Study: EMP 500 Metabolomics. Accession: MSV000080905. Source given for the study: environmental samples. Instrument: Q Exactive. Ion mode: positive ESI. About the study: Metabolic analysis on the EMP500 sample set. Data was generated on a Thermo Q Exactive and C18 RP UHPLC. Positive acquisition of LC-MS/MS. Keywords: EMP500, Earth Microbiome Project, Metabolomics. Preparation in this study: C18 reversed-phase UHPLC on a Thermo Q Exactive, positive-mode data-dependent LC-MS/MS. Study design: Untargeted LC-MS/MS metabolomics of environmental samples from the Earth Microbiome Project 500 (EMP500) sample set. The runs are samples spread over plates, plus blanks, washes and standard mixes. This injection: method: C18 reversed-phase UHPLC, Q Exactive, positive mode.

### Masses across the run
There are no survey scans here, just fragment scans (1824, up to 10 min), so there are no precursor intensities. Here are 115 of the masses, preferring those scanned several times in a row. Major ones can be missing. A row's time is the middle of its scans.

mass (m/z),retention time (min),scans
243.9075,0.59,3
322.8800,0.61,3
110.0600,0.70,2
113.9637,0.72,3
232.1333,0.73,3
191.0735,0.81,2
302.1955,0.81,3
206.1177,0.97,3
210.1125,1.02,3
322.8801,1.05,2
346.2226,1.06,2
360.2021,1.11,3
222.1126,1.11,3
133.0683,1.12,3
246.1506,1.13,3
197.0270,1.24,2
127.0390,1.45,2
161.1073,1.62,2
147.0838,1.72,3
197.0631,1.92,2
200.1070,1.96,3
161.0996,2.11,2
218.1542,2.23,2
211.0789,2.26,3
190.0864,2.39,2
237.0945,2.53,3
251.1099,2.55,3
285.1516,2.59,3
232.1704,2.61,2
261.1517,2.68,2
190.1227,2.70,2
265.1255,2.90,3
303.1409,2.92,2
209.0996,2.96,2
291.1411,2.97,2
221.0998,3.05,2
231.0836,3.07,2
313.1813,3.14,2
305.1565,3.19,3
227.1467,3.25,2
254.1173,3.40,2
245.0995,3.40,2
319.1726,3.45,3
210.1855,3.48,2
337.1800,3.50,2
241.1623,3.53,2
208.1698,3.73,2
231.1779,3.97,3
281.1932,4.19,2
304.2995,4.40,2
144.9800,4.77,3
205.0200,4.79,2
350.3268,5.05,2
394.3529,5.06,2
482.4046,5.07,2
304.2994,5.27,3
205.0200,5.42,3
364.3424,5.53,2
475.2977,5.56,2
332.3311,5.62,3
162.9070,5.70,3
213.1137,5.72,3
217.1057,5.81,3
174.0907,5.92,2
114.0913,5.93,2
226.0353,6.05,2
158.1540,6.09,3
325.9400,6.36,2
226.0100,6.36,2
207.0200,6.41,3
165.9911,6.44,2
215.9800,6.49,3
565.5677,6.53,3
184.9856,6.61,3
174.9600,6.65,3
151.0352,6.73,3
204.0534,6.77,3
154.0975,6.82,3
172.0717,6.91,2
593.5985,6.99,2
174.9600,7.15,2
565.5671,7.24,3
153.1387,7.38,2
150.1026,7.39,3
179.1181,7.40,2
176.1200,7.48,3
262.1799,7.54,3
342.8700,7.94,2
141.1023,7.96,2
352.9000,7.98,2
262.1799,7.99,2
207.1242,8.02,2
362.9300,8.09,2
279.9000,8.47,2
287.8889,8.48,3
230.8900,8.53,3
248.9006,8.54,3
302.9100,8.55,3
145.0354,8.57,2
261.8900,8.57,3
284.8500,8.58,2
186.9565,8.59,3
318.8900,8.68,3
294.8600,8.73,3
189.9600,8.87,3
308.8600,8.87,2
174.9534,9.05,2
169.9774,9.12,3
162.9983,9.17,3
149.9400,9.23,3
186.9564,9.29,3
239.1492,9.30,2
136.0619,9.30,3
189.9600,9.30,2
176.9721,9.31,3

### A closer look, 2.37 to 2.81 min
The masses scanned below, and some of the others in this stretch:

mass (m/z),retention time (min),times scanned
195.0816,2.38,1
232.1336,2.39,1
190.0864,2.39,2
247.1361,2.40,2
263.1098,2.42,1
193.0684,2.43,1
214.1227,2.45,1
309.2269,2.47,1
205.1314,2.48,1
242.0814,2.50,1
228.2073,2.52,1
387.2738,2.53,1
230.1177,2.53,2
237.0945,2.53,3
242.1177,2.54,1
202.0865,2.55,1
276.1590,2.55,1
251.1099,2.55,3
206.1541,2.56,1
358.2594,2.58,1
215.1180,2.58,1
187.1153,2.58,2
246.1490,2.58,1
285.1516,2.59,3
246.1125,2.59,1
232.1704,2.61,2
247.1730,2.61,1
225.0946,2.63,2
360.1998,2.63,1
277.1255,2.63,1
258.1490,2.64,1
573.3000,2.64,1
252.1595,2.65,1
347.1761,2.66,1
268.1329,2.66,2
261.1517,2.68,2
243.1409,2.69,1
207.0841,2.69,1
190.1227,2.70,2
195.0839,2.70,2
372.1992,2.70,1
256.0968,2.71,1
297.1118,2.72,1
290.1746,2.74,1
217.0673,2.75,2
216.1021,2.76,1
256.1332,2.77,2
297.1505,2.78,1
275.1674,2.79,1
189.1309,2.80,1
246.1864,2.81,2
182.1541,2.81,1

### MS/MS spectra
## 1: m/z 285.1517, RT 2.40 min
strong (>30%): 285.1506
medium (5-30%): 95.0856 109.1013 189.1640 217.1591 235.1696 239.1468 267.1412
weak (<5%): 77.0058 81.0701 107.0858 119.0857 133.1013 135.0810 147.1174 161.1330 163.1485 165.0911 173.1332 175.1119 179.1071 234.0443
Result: Ion formula probably C15H25O3S+. Confidence 0.82.
Assigned peaks: 77.0058: C2H5OS+ | 81.0701: C6H9+ | 95.0856: C7H11+ | 107.0858: C8H11+ | 109.1013: C8H13+ | 119.0857: C9H11+ | 133.1013: C10H13+ | 135.0810: C9H11O+ | 147.1174: C11H15+ | 161.1330: C12H17+ | 163.1485: C12H19+ | 165.0911: C10H13O2+ | 173.1332: C13H17+ | 175.1119: C12H15O+ | 179.1071: C11H15O2+ | 189.1640: C14H21+ loss of CH4O3S | 217.1591: C15H21O+ | 235.1696: C15H23O2+ loss of H2OS | 239.1468: C14H23OS+ loss of CH2O2 | 267.1412: C15H23O2S+ loss of H2O | 285.1506: C15H25O3S+ precursor

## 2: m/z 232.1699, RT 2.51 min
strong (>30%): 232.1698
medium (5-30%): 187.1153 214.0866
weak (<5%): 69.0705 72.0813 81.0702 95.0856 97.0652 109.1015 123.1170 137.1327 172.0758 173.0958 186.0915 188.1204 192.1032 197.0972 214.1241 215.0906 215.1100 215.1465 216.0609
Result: Ion formula probably C15H22NO+.

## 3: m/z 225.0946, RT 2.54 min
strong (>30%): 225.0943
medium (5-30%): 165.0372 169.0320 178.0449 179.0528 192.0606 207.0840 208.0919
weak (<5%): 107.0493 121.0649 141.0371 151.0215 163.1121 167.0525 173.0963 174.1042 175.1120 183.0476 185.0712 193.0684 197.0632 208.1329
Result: C12H17O2S+; most likely C12H16O2S as [M+H]+. No structure assigned. Confidence 0.85.
Assigned peaks: 107.0493: C7H7O+ | 121.0649: C8H9O+ | 141.0371: C7H9OS+ loss of C5H8O | 151.0215: C8H7OS+ loss of C4H10O | 163.1121: C11H15O+ loss of CH2OS | 165.0372: C9H9OS+ loss of C3H8O | 167.0525: C9H11OS+ loss of C3H6O | 169.0320: C8H9O2S+ loss of C4H8 | 173.0963: C12H13O+ | 174.1042: C12H14O+• | 175.1120: C12H15O+ loss of H2OS | 178.0449: C10H10OS+• | 179.0528: C10H11OS+ loss of C2H6O | 183.0476: C9H11O2S+ loss of C3H6 | 192.0606: C11H12OS+• | 193.0684: C11H13OS+ loss of CH4O | 197.0632: C10H13O2S+ loss of C2H4 | 207.0840: C12H15OS+ loss of H2O | 208.0919: C12H16OS+• | 225.0943: C12H17O2S+ precursor

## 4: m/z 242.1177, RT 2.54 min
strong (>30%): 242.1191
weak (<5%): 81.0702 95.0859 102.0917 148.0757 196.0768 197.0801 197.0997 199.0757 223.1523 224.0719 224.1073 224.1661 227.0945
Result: Ion formula C15H16NO2+; adduct and structure open. Confidence 0.94.
Ranked candidates for C15H15NO2 [M+H]+: Mefenamic acid, Cc1cccc(Nc2ccccc2C(=O)O)c1C 17% | other 83%
Assigned peaks: 81.0702: C6H9+ | 95.0859: C7H11+ | 148.0757: C9H10NO+ loss of C6H6O | 196.0768: C13H10NO+ loss of C2H6O | 199.0757: C13H11O2+ loss of C2H5N | 224.1073: C15H14NO+ loss of H2O | 227.0945: C14H13NO2+• | 242.1191: C15H16NO2+ precursor

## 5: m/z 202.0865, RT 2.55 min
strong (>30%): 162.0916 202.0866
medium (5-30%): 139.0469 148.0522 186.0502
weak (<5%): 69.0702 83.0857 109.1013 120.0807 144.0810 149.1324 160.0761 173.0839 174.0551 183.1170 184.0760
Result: Ion formula probably C12H12NO2+. Confidence 0.56.
Assigned peaks: 148.0522: C9H8O2+• | 202.0866: C12H12NO2+ precursor

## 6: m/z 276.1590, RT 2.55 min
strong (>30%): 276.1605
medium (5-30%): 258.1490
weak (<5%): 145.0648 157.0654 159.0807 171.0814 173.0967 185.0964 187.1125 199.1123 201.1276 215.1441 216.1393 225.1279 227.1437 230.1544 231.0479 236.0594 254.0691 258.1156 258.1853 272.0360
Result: Ion formula C16H22NO3+; adduct and structure open. Confidence 0.99.
Assigned peaks: 145.0648: C10H9O+ | 157.0654: C11H9O+ | 159.0807: C11H11O+ | 171.0814: C12H11O+ | 173.0967: C12H13O+ | 185.0964: C13H13O+ loss of C3H9NO2 | 187.1125: C13H15O+ loss of C3H7NO2 | 199.1123: C14H15O+ loss of C2H7NO2 | 201.1276: C14H17O+ loss of C2H5NO2 | 215.1441: C15H19O+ loss of CH3NO2 | 216.1393: C14H18NO+ loss of C2H4O2 | 230.1544: C15H20NO+ loss of CH2O2 | 258.1490: C16H20NO2+ loss of H2O | 276.1605: C16H22NO3+ precursor

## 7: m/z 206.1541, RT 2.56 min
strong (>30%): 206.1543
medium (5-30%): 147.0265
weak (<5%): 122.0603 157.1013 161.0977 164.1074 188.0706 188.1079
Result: Ion formula probably C13H20NO+. This ion alone may not settle the call.

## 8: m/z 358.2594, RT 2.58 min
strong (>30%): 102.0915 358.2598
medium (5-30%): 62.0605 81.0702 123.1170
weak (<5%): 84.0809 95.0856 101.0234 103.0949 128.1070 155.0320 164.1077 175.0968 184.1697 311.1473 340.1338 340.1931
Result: Ion formula probably C19H36NO5+. Confidence 0.61.
Ranked candidates for C19H35NO5 [M+H]+: CCCCOC(=O)CCC(=O)OC1CC(C)(C)N(CCO)C(C)(C)C1 (in silico) 12% | other 88%
Assigned peaks: 62.0605: C2H8NO+ | 81.0702: C6H9+ | 101.0234: C4H5O3+ | 102.0915: C5H12NO+ | 123.1170: C9H15+ | 128.1070: C7H14NO+ | 358.2598: C19H36NO5+ precursor

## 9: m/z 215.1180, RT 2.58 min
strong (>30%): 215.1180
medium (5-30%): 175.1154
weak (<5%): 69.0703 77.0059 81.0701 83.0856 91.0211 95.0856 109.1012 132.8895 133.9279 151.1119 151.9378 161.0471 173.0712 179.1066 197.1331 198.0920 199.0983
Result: Losses from the precursor: NH3 to 198.0920. Small ions: 109.1012 C8H13+, 95.0856 C7H11+, 83.0856 C6H11+, 81.0701 C6H9+, 69.0703 C5H9+. Formula: undetermined. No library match.

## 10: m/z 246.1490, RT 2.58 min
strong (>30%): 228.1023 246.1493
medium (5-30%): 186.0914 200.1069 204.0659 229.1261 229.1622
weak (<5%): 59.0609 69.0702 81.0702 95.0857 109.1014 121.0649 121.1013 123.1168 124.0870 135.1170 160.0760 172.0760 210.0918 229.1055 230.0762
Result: Ion formula probably C15H20NO2+.

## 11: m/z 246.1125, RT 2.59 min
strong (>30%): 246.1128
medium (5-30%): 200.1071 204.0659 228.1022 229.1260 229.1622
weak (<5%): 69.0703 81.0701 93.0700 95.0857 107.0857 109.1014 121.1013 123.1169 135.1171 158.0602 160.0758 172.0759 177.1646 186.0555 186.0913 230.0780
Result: Ion formula C14H16NO3+; adduct and structure open. Confidence 1.00.
Assigned peaks: 69.0703: C5H9+ | 81.0701: C6H9+ | 93.0700: C7H9+ | 95.0857: C7H11+ | 107.0857: C8H11+ | 109.1014: C8H13+ | 121.1013: C9H13+ | 158.0602: C10H8NO+ loss of C4H8O2 | 160.0758: C10H10NO+ loss of C4H6O2 | 172.0759: C11H10NO+ loss of C3H6O2 | 186.0555: C11H8NO2+ loss of C3H8O | 186.0913: C12H12NO+ loss of C2H4O2 | 200.1071: C13H14NO+ loss of CH2O2 | 204.0659: C11H10NO3+ loss of C3H6 | 228.1022: C14H14NO2+ loss of H2O | 246.1128: C14H16NO3+ precursor

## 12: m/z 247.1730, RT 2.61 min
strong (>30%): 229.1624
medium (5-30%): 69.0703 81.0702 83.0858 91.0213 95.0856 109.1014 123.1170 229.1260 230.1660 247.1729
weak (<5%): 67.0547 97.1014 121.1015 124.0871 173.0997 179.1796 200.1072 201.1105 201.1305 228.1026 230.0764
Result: Ion formula probably C13H27O2S+. Confidence 0.51.
Assigned peaks: 69.0703: C5H9+ | 81.0702: C6H9+ | 83.0858: C6H11+ | 91.0213: C3H7OS+ | 95.0856: C7H11+ | 109.1014: C8H13+ | 123.1170: C9H15+ | 229.1624: C13H25OS+ loss of H2O | 247.1729: C13H27O2S+ precursor

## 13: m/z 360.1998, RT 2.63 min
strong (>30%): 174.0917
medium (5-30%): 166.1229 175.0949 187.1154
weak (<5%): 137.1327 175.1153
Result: Ion formula probably C15H31NNaO7+. This ion alone may not settle the call. Confidence 0.52.
Assigned peaks: 166.1229: C10H16NO+ | 174.0917: C11H12NO+

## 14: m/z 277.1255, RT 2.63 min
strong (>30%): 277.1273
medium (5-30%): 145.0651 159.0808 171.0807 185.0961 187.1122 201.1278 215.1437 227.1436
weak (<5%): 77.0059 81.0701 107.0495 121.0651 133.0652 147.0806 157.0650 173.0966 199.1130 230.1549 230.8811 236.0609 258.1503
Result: Ion formula probably C16H21O2S+. Confidence 0.52.
Assigned peaks: 77.0059: C2H5OS+ | 81.0701: C6H9+ | 107.0495: C7H7O+ | 121.0651: C8H9O+ | 133.0652: C9H9O+ | 145.0651: C10H9O+ | 147.0806: C10H11O+ | 157.0650: C11H9O+ | 159.0808: C11H11O+ | 171.0807: C12H11O+ | 173.0966: C12H13O+ | 185.0961: C13H13O+ loss of C3H8OS | 187.1122: C13H15O+ loss of C3H6OS | 199.1130: C14H15O+ loss of C2H6OS | 201.1278: C14H17O+ loss of C2H4OS | 215.1437: C15H19O+ loss of CH2OS | 227.1436: C16H19O+ loss of H2OS | 277.1273: C16H21O2S+ precursor

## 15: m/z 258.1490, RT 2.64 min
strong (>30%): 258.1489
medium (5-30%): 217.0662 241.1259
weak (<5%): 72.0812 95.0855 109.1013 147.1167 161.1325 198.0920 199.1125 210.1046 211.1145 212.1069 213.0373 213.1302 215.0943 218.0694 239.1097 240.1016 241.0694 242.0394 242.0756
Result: Ion formula probably C16H20NO2+.

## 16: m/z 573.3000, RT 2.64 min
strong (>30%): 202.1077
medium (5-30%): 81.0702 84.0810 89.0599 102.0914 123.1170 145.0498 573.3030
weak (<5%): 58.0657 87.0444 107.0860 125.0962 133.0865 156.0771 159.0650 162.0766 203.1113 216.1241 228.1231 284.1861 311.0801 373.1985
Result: Small ions: 123.1170 C9H15+, 89.0599 C4H9O2+, 84.0810 C5H10N+, 81.0702 C6H9+. Candidate ion formulas, none certain: C27H45N2O11+, score 0.09. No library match.

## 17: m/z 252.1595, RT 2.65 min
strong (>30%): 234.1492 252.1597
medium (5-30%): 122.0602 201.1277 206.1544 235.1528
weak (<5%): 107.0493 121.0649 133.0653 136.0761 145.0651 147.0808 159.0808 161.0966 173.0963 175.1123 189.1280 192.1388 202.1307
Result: C14H22NO3+; most likely C14H21NO3 as [M+H]+. No structure assigned. Confidence 0.94.
Assigned peaks: 122.0602: C7H8NO+ | 206.1544: C13H20NO+ loss of CH2O2 | 234.1492: C14H20NO2+ loss of H2O | 252.1597: C14H22NO3+ precursor

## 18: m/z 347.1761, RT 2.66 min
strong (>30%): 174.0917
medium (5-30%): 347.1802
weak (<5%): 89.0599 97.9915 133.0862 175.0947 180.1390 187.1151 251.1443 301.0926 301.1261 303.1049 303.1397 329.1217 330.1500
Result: Ion formula probably C22H23N2O2+. Confidence 0.73.
Assigned peaks: 174.0917: C11H12NO+

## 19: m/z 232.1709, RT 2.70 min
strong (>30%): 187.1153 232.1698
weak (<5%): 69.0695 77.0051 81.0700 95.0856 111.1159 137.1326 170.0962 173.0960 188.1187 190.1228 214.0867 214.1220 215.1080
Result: Ion formula probably C15H22NO+.

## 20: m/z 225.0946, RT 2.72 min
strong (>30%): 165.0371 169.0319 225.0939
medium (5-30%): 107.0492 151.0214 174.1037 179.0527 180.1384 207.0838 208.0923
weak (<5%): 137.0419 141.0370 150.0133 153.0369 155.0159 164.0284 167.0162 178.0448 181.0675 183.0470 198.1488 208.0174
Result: C12H17O2S+; most likely C12H16O2S as [M+H]+. No structure assigned. Confidence 0.82.
Assigned peaks: 107.0492: C7H7O+ | 137.0419: C8H9S+ loss of C4H8O2 | 141.0370: C7H9OS+ loss of C5H8O | 151.0214: C8H7OS+ loss of C4H10O | 153.0369: C8H9OS+ loss of C4H8O | 155.0159: C7H7O2S+ loss of C5H10 | 165.0371: C9H9OS+ loss of C3H8O | 169.0319: C8H9O2S+ loss of C4H8 | 174.1037: C12H14O+• | 179.0527: C10H11OS+ loss of C2H6O | 181.0675: C10H13OS+ loss of C2H4O | 183.0470: C9H11O2S+ loss of C3H6 | 207.0838: C12H15OS+ loss of H2O | 208.0923: C12H16OS+• | 225.0939: C12H17O2S+ precursor

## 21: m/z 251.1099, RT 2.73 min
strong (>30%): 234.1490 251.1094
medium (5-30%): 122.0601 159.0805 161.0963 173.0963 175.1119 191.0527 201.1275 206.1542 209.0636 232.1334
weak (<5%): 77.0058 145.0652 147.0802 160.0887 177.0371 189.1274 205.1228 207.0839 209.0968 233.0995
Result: Ion formula probably C14H19O2S+. A better scan would help confirm this. Confidence 0.67.
Assigned peaks: 77.0058: C2H5OS+ | 145.0652: C10H9O+ | 147.0802: C10H11O+ | 159.0805: C11H11O+ loss of C3H8OS | 161.0963: C11H13O+ loss of C3H6OS | 173.0963: C12H13O+ loss of C2H6OS | 175.1119: C12H15O+ loss of C2H4OS | 177.0371: C10H9OS+ loss of C4H10O | 189.1274: C13H17O+ loss of CH2OS | 191.0527: C11H11OS+ loss of C3H8O | 201.1275: C14H17O+ loss of H2OS | 205.1228: C13H17O2+ loss of CH2S | 207.0839: C12H15OS+ loss of C2H4O | 209.0636: C11H13O2S+ loss of C3H6 | 233.0995: C14H17OS+ loss of H2O | 251.1094: C14H19O2S+ precursor

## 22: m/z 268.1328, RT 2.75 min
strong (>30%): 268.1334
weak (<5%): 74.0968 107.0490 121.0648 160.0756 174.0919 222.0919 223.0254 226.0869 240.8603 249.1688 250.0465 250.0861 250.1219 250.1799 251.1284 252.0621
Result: Ion formula probably C17H18NO2+.

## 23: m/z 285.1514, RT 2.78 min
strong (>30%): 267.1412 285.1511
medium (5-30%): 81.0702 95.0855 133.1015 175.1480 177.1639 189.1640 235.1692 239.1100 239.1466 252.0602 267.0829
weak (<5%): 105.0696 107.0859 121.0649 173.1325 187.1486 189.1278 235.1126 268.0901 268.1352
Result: C15H25O3S+; most likely C15H24O3S as [M+H]+. No structure assigned. Confidence 0.80.
Assigned peaks: 81.0702: C6H9+ | 95.0855: C7H11+ | 105.0696: C8H9+ | 107.0859: C8H11+ | 121.0649: C8H9O+ | 133.1015: C10H13+ | 173.1325: C13H17+ | 175.1480: C13H19+ | 177.1639: C13H21+ | 187.1486: C14H19+ | 189.1278: C13H17O+ | 189.1640: C14H21+ loss of CH4O3S | 235.1692: C15H23O2+ loss of H2OS | 239.1100: C13H19O2S+ loss of C2H6O | 239.1466: C14H23OS+ loss of CH2O2 | 267.1412: C15H23O2S+ loss of H2O | 285.1511: C15H25O3S+ precursor

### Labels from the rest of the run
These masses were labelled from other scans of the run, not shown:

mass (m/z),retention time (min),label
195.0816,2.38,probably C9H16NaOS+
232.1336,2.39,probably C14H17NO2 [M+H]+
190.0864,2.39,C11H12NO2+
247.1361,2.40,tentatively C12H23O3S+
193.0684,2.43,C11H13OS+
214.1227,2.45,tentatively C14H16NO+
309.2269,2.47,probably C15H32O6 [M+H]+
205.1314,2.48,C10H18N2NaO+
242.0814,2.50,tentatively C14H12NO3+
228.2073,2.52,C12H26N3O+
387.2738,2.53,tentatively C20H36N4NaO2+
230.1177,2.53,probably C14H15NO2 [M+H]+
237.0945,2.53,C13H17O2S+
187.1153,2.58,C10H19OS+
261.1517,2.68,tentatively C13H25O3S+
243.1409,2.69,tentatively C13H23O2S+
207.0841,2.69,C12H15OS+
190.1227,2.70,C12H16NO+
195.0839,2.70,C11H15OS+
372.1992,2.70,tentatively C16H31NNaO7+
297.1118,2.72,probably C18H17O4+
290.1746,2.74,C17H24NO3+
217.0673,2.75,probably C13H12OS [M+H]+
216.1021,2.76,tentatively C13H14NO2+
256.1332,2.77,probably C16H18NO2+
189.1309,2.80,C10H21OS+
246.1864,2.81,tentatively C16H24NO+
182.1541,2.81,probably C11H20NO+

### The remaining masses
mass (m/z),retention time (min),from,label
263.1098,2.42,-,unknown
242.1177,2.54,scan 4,C15H16NO2+
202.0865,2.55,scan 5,tentatively C12H12NO2+
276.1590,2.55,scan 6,C16H22NO3+
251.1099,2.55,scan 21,tentatively C14H19O2S+
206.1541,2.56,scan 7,tentatively C13H20NO+
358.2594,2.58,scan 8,tentatively C19H36NO5+
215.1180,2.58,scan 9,unknown
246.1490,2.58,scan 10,tentatively C15H20NO2+
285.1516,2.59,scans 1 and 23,probably C15H24O3S [M+H]+
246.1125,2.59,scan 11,C14H16NO3+
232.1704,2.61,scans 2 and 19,tentatively C15H22NO+
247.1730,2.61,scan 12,tentatively C13H27O2S+
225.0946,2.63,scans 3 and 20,probably C12H16O2S [M+H]+
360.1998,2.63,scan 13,tentatively C15H31NNaO7+
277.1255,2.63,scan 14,tentatively C16H21O2S+
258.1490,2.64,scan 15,tentatively C16H20NO2+
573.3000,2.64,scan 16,unknown
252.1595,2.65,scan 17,probably C14H21NO3 [M+H]+
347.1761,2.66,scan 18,tentatively C22H23N2O2+
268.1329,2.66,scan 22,tentatively C17H18NO2+
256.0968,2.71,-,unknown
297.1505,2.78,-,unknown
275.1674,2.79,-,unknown